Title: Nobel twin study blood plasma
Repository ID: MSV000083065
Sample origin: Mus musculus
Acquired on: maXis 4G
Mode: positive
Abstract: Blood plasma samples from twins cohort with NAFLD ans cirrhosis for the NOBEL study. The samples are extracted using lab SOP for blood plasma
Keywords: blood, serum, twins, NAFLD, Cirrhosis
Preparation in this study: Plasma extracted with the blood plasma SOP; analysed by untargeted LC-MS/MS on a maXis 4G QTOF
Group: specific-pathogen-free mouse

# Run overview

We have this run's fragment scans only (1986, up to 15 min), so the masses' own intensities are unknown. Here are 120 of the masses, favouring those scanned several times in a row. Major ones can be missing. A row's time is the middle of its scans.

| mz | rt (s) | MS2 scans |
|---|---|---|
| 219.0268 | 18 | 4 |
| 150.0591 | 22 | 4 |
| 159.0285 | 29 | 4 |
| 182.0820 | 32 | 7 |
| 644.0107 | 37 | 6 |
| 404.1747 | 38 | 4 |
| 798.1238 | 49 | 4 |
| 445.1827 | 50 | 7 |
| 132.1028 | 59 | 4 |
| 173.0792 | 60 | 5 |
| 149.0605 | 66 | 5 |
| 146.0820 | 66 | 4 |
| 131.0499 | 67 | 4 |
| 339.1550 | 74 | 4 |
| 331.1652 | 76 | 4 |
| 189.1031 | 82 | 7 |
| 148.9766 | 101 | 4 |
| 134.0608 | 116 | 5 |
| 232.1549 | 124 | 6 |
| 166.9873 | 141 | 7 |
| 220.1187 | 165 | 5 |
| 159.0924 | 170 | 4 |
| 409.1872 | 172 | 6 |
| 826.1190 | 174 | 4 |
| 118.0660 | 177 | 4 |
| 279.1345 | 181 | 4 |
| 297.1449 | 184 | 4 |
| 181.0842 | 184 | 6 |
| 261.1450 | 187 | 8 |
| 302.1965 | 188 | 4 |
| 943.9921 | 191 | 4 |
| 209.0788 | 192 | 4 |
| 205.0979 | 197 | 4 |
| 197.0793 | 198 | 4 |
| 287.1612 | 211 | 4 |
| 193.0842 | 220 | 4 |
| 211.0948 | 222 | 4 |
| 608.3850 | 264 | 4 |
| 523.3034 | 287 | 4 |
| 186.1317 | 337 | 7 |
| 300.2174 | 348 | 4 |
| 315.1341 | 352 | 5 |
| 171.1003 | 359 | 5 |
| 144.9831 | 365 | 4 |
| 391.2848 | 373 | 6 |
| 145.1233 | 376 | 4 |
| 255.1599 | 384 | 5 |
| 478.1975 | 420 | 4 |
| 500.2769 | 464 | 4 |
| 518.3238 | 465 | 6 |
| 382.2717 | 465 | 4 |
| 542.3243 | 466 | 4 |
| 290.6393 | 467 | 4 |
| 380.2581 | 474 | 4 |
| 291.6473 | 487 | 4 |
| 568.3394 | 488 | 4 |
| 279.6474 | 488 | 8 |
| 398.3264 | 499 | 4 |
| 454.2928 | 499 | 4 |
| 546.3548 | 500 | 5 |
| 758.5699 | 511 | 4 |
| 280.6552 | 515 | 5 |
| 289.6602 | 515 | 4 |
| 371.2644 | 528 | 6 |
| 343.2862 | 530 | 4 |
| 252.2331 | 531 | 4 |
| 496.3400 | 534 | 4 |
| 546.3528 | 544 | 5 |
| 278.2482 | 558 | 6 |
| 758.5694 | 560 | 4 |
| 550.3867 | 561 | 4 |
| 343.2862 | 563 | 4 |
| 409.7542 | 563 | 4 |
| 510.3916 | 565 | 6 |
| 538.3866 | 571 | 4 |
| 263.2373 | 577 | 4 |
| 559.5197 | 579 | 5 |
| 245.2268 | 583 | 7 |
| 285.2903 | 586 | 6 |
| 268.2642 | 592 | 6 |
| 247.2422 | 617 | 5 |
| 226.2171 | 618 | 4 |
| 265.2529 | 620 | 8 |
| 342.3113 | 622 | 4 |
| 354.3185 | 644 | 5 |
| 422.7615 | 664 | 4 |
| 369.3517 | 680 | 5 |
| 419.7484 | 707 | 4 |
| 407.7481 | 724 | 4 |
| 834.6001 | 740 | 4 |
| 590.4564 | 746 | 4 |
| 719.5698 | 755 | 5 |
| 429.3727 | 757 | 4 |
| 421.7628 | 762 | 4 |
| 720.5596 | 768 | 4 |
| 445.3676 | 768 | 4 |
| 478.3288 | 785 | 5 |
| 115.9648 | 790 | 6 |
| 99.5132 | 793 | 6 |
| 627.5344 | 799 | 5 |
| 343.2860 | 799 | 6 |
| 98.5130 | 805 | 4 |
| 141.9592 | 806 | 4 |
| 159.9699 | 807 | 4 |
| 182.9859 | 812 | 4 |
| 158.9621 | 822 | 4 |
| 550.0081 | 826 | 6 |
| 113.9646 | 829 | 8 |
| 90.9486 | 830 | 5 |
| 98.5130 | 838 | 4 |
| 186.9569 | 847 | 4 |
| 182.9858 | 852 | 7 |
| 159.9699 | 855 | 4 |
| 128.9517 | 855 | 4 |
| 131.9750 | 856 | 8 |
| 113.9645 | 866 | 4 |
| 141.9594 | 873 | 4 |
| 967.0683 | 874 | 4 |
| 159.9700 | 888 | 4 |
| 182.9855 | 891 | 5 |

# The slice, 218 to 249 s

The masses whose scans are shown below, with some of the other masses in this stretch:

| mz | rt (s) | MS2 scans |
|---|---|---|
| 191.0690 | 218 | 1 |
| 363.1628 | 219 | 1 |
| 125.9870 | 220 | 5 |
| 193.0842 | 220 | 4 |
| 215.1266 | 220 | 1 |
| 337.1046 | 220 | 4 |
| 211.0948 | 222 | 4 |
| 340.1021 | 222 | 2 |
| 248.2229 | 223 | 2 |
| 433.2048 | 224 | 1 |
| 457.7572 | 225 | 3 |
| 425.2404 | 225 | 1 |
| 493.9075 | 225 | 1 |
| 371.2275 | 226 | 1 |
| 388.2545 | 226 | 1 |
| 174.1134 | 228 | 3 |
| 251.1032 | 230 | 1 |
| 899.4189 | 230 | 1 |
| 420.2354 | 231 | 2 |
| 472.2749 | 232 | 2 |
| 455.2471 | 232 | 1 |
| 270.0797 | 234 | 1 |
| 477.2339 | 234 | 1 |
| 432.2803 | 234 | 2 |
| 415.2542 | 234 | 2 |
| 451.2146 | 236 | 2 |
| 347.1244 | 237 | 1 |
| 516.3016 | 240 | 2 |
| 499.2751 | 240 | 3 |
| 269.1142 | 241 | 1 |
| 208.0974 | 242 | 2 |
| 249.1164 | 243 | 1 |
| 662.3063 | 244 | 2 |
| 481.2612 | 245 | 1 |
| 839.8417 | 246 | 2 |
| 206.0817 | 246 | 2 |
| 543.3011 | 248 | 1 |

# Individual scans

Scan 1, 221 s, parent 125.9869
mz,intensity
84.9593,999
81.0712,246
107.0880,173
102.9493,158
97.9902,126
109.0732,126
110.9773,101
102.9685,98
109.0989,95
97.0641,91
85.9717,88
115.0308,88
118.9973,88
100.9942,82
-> Reads as inorganic or metal-containing ion. A better scan would help confirm this. Confidence 0.72.

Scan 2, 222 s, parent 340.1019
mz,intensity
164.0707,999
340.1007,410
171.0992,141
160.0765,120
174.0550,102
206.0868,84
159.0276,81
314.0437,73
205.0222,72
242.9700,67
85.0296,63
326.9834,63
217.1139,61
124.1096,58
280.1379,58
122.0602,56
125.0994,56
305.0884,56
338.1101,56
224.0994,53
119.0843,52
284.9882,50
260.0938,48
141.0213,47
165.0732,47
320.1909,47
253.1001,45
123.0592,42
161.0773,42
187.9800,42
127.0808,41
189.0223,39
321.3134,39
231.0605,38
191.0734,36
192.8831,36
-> Likely formula C15H17NO8 ([M+H]+, ion C15H18NO8+). Confidence 0.80.
Peak assignments: 85.0296 C4H5O2+ | 122.0602 C7H8NO+ | 160.0765 C10H10NO+ | 164.0707 C9H10NO2+ | 174.0550 C10H8NO2+ | 260.0938 C14H14NO4+ | 340.1007 precursor

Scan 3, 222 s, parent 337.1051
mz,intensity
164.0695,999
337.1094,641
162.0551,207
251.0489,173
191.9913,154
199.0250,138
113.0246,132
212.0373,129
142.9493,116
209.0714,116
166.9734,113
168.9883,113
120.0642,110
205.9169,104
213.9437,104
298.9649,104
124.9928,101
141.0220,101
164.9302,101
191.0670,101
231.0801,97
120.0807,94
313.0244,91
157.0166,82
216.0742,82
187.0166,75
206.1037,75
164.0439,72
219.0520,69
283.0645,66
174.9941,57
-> By mass alone: 120.0807 C8H10N+, 113.0246 C5H5O3+. No confident formula. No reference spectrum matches.

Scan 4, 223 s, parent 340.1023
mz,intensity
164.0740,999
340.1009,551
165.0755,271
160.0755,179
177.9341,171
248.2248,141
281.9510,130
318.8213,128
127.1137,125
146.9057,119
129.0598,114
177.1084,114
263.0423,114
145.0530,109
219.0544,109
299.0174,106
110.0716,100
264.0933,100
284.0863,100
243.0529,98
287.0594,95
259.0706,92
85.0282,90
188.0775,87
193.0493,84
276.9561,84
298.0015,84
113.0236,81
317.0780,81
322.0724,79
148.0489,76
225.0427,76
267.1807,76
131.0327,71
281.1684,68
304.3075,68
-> By mass alone: 113.0236 C5H5O3+, 110.0716 C5H8N3+, 85.0282 C4H5O2+. No confident formula. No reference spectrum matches.

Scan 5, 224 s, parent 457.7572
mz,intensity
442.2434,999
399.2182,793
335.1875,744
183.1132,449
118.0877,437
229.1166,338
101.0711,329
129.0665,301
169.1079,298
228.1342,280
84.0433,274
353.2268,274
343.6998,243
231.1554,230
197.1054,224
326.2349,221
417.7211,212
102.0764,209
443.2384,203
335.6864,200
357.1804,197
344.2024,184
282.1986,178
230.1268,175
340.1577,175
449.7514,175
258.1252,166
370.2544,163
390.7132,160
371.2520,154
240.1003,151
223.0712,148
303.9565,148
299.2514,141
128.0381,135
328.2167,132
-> By mass alone: 129.0665 C5H9N2O2+, 118.0877 C5H12NO2+, 101.0711 C4H9N2O+. No confident formula. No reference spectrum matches.

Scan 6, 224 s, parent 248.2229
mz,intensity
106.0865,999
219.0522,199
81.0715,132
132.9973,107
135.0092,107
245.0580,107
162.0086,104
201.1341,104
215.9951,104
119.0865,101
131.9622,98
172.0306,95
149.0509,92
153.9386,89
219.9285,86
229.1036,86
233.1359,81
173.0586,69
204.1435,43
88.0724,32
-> By mass alone: 106.0865 C4H12NO2+. No confident formula. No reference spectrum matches.

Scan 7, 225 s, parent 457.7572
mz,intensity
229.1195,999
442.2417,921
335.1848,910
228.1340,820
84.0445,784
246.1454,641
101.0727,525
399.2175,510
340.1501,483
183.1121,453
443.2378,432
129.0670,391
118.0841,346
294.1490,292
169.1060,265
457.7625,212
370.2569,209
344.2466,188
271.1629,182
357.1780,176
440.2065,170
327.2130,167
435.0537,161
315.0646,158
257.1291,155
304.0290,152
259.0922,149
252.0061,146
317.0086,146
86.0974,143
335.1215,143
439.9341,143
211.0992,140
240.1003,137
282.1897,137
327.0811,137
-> By mass alone: 86.0974 C5H12N+, 84.0445 C4H6NO+. Often a marker: 84.0445 (glutamate or glutamine fragment); isomers are possible. No confident formula. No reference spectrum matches.

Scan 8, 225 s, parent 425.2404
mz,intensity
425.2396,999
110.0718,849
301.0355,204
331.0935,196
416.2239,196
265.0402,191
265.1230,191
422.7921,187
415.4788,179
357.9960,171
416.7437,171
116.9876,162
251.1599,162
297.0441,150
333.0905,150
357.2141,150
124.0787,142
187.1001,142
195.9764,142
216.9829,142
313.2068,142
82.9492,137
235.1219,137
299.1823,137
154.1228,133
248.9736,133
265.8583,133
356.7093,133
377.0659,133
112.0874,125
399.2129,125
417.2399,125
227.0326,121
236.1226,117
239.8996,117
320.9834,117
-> By mass alone: 112.0874 C5H10N3+, 110.0718 C5H8N3+. Often a marker: 110.0718 (histidine immonium); isomers are possible. No confident formula. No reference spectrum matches.

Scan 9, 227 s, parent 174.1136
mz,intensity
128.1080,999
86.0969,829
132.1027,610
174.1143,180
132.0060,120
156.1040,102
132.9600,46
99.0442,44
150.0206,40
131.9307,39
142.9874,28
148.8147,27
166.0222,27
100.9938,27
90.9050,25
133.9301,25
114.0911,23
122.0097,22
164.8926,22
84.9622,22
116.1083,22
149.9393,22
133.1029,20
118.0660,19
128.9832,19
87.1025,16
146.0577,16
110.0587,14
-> Tentatively N-acetyl-l-leucine, CC(=O)NC(CC(C)C)C(=O)O or a related isomer (C8H15NO3, [M+H]+). Confidence 0.57. Class: Carboxylic acids and derivatives.
Peak assignments: 86.0969 C5H12N+ | 99.0442 C5H7O2+ | 128.1080 C7H14NO+ | 132.1027 C6H14NO2+ | 174.1143 precursor

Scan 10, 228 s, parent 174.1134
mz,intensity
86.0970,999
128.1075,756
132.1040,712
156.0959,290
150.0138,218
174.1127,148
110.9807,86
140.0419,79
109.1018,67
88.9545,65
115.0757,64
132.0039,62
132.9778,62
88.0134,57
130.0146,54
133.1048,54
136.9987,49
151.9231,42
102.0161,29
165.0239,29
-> Tentatively N-acetyl-l-leucine, CC(=O)NC(CC(C)C)C(=O)O or a related isomer (C8H15NO3, [M+H]+). Confidence 0.54. Class: Carboxylic acids and derivatives. A better scan would help confirm this.
Peak assignments: 86.0970 C5H12N+ | 115.0757 C6H11O2+ | 128.1075 C7H14NO+ | 174.1127 precursor

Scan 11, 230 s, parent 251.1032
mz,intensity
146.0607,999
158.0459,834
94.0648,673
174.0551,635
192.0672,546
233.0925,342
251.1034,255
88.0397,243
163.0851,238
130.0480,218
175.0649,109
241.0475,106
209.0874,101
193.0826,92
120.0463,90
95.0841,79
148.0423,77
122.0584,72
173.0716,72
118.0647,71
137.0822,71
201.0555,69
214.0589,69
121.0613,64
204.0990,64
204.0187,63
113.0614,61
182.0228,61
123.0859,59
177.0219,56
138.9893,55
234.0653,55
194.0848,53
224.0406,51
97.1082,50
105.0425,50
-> C12H14N2O4, [M+H]+: CC(=O)NC(CC(=O)c1ccccc1N)C(=O)O or an isomer (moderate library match).
Peak assignments: 88.0397 C3H6NO2+ | 94.0648 C6H8N+ | 121.0613 C3H9N2O3+ | 146.0607 C9H8NO+ | 158.0459 C6H8NO4+ | 173.0716 C10H9N2O+ | 174.0551 C10H8NO2+ | 192.0672 C10H10NO3+ | 233.0925 C12H13N2O3+ | 251.1034 precursor

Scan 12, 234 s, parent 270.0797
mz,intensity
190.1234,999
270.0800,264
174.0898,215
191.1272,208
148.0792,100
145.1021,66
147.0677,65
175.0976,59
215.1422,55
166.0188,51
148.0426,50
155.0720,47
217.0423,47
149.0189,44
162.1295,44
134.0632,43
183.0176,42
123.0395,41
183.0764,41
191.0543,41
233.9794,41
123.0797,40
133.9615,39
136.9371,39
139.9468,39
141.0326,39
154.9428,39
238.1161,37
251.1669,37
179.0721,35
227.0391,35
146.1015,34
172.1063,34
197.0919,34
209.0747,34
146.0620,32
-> Likely formula C12H15NO4S ([M+H]+, ion C12H16NO4S+). Confidence 0.76.
Peak assignments: 134.0632 C5H12NOS+ | 145.1021 C11H13+ | 148.0426 C5H10NO2S+ | 155.0720 C8H11O3+ | 162.1295 C11H16N+ | 190.1234 C12H16NO+ | 191.0543 C11H11OS+ | 270.0800 precursor

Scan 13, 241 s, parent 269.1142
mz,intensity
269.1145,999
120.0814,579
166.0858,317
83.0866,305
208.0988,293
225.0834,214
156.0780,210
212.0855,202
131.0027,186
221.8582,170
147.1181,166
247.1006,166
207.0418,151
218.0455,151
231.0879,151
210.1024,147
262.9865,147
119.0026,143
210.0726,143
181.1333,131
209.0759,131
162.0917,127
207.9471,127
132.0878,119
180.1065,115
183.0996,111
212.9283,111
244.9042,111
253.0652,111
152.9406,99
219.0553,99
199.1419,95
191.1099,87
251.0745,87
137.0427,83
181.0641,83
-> By mass alone: 147.1181 C11H15+, 120.0814 C8H10N+, 83.0866 C6H11+. Often a marker: 120.0814 (phenylalanine immonium); isomers are possible. No confident formula. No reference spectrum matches.

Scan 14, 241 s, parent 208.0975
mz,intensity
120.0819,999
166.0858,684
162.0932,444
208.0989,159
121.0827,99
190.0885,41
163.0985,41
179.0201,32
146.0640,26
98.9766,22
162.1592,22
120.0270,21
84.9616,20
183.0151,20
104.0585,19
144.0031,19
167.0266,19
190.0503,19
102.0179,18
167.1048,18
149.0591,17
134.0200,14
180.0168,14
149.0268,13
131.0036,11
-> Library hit: N-acetylphenylalanine; C11H13NO3; [M+H]+; CC(=O)NC(Cc1ccccc1)C(=O)O. Class: Organic acids and derivatives / Carboxylic acids and derivatives.
Peak assignments: 120.0819 C8H10N+ phenylalanine immonium | 162.0932 C10H12NO+ | 208.0989 precursor

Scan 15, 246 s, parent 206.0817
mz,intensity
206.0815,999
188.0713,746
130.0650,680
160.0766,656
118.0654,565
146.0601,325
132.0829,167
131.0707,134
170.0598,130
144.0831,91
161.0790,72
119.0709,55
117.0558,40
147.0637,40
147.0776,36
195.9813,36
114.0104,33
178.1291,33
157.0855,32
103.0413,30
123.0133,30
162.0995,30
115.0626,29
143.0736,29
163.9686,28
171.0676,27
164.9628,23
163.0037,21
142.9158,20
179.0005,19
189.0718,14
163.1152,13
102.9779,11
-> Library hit: Indolelactic acid; C11H11NO3; [M+H]+; c1ccc2c(CC(O)C(=O)O)c[nH]c2c1. Compound class: Indoles and derivatives.
Peak assignments: 118.0654 C8H8N+ (piece *c1c[nH]c2ccccc12) | 130.0650 C9H8N+ indolylmethyl (quinolinium) | 146.0601 C9H8NO+ | 160.0766 C10H10NO+ | 188.0713 C11H10NO2+ | 206.0815 precursor

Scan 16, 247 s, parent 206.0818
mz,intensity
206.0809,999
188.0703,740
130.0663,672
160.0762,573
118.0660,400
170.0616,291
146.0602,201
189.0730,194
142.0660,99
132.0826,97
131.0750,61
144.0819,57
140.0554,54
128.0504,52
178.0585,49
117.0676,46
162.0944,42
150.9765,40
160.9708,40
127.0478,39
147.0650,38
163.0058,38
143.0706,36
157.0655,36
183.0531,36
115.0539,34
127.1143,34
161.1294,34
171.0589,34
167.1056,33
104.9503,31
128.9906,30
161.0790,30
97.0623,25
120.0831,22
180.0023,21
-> Putatively Indolelactic acid (C11H11NO3, [M+H]+): O=C(O)C(O)Cc1c[nH]c2ccccc12. Compound class: Organoheterocyclic compounds > Indoles and derivatives.
Peak assignments: 115.0539 C9H7+ | 118.0660 C8H8N+ (piece *c1c[nH]c2ccccc12) | 130.0663 C9H8N+ indolylmethyl (quinolinium) | 142.0660 C10H8N+ | 144.0819 C10H10N+ | 146.0602 C9H8NO+ | 160.0762 C10H10NO+ | 170.0616 C11H8NO+ | 206.0809 precursor

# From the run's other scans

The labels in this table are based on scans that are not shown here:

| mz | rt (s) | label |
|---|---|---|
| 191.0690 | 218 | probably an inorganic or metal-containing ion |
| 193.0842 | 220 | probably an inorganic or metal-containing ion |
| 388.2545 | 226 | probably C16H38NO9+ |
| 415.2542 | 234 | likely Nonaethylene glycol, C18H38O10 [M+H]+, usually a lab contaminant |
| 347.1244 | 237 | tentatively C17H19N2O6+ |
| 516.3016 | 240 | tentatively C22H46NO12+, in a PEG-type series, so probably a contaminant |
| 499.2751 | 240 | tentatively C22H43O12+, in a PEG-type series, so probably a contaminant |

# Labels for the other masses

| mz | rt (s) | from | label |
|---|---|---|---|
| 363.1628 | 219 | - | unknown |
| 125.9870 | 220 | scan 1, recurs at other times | probably an inorganic or metal-containing ion (perhaps background, or a peak's tail) |
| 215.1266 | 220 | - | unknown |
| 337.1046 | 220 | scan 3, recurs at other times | unknown (perhaps background, or a peak's tail) |
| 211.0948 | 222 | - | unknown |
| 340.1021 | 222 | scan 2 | probably C15H17NO8 [M+H]+ |
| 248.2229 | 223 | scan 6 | unknown |
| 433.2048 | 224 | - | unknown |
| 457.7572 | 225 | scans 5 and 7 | unknown |
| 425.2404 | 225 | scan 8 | unknown |
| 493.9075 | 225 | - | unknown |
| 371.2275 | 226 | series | probably an ethoxylated polymer, one of a series 44.026 Da apart in neutral mass |
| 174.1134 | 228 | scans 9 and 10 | tentatively N-acetyl-l-leucine or an isomer, C8H15NO3 [M+H]+ |
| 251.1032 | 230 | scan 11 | tentatively CC(=O)NC(CC(=O)c1ccccc1N)C(=O)O or an isomer, C12H14N2O4 [M+H]+ |
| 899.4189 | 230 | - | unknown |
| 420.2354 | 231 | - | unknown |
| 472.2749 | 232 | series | probably an ethoxylated polymer, one of a series 44.026 Da apart in neutral mass |
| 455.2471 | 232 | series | probably an ethoxylated polymer, one of a series 44.026 Da apart in neutral mass |
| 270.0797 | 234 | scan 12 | probably C12H15NO4S [M+H]+ |
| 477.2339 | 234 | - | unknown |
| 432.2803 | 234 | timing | probably [M+NH4]+ of the molecule that gives 415.2542 (likely Nonaethylene glycol), usually a lab contaminant |
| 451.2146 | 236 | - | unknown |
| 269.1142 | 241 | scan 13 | unknown |
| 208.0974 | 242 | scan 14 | putatively N-acetylphenylalanine, C11H13NO3 [M+H]+ |
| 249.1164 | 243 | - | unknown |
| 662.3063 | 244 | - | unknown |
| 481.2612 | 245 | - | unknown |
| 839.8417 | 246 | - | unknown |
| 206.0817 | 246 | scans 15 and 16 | putatively Indolelactic acid, C11H11NO3 [M+H]+ |
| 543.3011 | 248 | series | probably an ethoxylated polymer, one of a series 44.026 Da apart in neutral mass |

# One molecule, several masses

- At 234 s, 2 masses probably come from one molecule, likely Nonaethylene glycol (C18H38O10), usually a lab contaminant: 415.2542 [M+H]+ and 432.2803 [M+NH4]+.